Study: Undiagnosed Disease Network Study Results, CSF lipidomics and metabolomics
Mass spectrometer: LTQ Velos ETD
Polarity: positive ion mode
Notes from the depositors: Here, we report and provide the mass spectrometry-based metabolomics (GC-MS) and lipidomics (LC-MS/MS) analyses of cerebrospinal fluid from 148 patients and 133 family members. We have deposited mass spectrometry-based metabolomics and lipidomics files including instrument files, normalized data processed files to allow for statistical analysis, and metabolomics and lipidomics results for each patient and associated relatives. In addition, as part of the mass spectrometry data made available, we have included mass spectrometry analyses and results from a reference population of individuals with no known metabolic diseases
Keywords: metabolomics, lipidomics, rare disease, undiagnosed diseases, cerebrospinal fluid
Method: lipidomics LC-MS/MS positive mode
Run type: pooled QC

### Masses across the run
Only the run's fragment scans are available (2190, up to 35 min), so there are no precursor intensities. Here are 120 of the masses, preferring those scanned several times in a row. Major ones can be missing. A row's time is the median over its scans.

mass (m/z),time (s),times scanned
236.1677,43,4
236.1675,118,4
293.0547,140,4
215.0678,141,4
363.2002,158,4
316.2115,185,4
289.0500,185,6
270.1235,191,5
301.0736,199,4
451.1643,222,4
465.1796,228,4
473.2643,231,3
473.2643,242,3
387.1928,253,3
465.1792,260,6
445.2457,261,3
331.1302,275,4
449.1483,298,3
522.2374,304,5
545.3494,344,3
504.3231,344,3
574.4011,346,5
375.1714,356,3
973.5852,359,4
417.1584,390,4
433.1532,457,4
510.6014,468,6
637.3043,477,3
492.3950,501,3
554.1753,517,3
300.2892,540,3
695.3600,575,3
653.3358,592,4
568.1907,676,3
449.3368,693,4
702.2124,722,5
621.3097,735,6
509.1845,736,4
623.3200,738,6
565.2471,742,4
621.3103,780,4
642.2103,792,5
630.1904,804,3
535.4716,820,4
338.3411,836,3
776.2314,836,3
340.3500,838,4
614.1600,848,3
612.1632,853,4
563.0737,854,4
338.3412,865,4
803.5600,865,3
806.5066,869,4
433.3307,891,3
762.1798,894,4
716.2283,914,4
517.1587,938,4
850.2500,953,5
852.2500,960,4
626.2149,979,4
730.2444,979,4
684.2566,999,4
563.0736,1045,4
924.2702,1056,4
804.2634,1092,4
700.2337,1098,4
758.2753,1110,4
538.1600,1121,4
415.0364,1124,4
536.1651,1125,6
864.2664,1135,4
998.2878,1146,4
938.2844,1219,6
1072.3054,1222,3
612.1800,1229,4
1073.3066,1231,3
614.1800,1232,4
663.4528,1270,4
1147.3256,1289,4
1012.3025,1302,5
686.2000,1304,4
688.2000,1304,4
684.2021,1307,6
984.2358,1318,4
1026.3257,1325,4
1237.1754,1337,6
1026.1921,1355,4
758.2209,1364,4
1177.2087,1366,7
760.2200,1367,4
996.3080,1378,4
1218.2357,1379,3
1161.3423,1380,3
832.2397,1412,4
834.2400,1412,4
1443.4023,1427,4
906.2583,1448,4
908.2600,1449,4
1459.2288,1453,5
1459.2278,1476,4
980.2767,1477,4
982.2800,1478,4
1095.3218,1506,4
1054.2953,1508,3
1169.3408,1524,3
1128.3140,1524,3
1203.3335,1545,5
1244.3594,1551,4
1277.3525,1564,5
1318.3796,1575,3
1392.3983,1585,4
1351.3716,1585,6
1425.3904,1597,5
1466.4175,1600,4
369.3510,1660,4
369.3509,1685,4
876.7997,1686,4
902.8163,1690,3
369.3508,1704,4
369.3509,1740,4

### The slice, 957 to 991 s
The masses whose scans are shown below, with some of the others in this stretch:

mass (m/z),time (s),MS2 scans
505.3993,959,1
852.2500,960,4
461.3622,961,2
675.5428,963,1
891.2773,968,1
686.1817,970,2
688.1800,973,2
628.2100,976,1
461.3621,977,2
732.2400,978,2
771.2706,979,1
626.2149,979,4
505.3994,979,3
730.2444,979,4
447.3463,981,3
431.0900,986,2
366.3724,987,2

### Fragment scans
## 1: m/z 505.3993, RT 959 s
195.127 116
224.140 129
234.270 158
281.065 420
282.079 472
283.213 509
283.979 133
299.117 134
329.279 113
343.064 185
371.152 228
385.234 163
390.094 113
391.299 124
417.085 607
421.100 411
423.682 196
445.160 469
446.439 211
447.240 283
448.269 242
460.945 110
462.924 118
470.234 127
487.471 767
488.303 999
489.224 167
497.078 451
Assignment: Ion formula probably C30H53N2O4+. A better scan would help confirm this. Much of the strong signal is not assigned to this ion.

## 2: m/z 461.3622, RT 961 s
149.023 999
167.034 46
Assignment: Likely formula C29H48O4 ([M+H]+, ion C29H49O4+).
Possible structures for C29H48O4 [M+H]+ (probability): 25% 1-O-decyl 2-O-undecyl benzene-1,2-dicarboxylate, CCCCCCCCCCCOC(=O)c1ccccc1C(=O)OCCCCCCCCCC; 4% CCCCCCCCCCCCCCOC(=O)c1ccccc1C(=O)OC(C(C)C)C(C)C; 3% 2-O-heptan-2-yl 1-O-tetradecyl benzene-1,2-dicarboxylate, CCCCCCCCCCCCCCOC(=O)c1ccccc1C(=O)OC(C)CCCCC; 3% 1-O-decyl 2-O-(9-methyldecyl) benzene-1,2-dicarboxylate, CCCCCCCCCCOC(=O)c1ccccc1C(=O)OCCCCCCCCC(C)C; 65% other
Fragment ions: 149.023: C8H5O3+; 167.034: C8H7O4+

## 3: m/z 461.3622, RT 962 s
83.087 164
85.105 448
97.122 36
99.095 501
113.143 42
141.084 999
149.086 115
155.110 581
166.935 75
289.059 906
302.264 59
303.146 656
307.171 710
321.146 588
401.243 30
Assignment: Ion formula C29H49O4+; adduct and structure open. A better scan would help confirm this. Much of the strong signal is not assigned to this ion.

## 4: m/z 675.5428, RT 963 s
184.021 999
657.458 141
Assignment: Ion formula probably C37H76N2O6P+. A better scan would help confirm this. Much of the strong signal is not assigned to this ion.

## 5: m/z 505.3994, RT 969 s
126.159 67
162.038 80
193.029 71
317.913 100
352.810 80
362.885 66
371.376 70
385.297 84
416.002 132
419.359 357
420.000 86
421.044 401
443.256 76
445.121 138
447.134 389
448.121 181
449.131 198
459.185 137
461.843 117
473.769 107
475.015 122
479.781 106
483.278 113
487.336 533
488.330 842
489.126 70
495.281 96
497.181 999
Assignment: Ion formula probably C30H53N2O4+. A better scan would help confirm this. Much of the strong signal is not assigned to this ion.

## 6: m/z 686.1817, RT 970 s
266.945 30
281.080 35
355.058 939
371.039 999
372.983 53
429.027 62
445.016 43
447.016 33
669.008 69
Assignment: Likely siloxane background ion. A better scan would help confirm this.

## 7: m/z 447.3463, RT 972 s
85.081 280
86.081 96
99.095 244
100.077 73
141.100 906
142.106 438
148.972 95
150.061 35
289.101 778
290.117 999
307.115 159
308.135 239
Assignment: Ion formula probably C28H47O4+. A better scan would help confirm this. Much of the strong signal is not assigned to this ion.

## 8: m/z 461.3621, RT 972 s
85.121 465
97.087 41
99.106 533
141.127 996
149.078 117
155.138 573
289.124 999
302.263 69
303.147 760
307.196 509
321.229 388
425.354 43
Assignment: Ion formula C29H49O4+; adduct and structure open. A better scan would help confirm this. Much of the strong signal is not assigned to this ion.

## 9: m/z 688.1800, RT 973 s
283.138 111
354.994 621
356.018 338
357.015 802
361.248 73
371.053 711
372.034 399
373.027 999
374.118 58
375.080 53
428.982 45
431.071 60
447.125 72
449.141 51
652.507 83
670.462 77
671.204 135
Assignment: Likely siloxane background ion. A better scan would help confirm this.

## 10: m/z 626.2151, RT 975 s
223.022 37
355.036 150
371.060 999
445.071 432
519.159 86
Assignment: Likely siloxane background ion. A better scan would help confirm this.

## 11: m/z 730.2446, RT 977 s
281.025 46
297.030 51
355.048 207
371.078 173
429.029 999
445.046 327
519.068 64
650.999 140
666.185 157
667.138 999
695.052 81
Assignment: Likely siloxane background ion. A better scan would help confirm this.

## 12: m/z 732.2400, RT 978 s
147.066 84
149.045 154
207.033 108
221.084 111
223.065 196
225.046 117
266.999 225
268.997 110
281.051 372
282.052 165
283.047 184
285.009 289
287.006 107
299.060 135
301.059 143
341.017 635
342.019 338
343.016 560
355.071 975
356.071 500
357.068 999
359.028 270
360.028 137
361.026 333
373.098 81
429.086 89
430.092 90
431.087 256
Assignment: Low-mass fragments fit 149.045 C5H9O5+, 147.066 C6H11O4+.

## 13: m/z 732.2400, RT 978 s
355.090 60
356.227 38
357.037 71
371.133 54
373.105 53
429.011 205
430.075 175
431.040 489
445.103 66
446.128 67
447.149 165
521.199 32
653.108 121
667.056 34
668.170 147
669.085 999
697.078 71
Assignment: Likely siloxane background ion. A better scan would help confirm this.

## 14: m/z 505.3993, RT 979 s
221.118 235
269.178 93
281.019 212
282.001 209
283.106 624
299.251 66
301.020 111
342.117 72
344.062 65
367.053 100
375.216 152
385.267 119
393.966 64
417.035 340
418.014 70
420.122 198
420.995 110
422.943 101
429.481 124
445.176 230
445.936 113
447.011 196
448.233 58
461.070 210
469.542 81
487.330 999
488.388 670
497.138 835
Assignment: Ion formula probably C30H53N2O4+. A better scan would help confirm this. Much of the strong signal is not assigned to this ion.

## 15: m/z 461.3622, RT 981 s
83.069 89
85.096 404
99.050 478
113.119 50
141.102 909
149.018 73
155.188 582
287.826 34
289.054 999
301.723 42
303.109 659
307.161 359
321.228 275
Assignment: Ion formula probably C29H49O4+. A better scan would help confirm this. Much of the strong signal is not assigned to this ion.

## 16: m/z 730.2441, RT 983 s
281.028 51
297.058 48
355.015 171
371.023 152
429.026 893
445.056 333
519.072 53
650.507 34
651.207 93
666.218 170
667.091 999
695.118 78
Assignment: Likely siloxane background ion. A better scan would help confirm this.

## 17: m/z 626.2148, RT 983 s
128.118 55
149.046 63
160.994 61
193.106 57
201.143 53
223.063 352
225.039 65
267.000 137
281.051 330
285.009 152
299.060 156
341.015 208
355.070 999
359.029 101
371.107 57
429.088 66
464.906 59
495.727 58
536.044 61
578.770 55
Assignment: Low-mass fragments fit 149.046 C6H5N4O+, 128.118 C6H14N3+.

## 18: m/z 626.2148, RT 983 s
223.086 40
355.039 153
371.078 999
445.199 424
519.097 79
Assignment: Likely siloxane background ion. A better scan would help confirm this.

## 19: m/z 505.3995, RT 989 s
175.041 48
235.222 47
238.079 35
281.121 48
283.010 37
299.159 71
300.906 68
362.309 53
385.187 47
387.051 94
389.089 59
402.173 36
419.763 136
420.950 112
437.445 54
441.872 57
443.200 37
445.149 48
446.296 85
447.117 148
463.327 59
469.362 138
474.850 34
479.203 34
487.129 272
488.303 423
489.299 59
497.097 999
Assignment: Ion formula probably C30H53N2O4+. A better scan would help confirm this. Much of the strong signal is not assigned to this ion.

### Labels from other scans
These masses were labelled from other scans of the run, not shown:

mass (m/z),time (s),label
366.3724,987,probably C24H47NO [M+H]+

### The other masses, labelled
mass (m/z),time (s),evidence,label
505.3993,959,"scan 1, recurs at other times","tentatively C30H53N2O4+ (the spectrum may be mixed) (perhaps background, or a peak's tail)"
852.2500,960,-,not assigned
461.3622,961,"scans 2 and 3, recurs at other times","probably C29H48O4 [M+H]+ (perhaps background, or a peak's tail)"
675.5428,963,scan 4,tentatively C37H76N2O6P+ (the spectrum may be mixed)
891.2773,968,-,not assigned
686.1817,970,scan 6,probably a siloxane background ion
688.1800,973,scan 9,probably a siloxane background ion
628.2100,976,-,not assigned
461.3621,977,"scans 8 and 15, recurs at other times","probably C29H49O4+ (the spectrum may be mixed) (perhaps background, or a peak's tail)"
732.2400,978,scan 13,probably a siloxane background ion
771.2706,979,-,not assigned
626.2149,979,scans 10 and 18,probably a siloxane background ion
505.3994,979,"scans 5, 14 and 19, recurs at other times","tentatively C30H53N2O4+ (the spectrum may be mixed) (perhaps background, or a peak's tail)"
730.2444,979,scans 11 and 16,probably a siloxane background ion
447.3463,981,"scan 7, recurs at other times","tentatively C28H47O4+ (the spectrum may be mixed) (perhaps background, or a peak's tail)"
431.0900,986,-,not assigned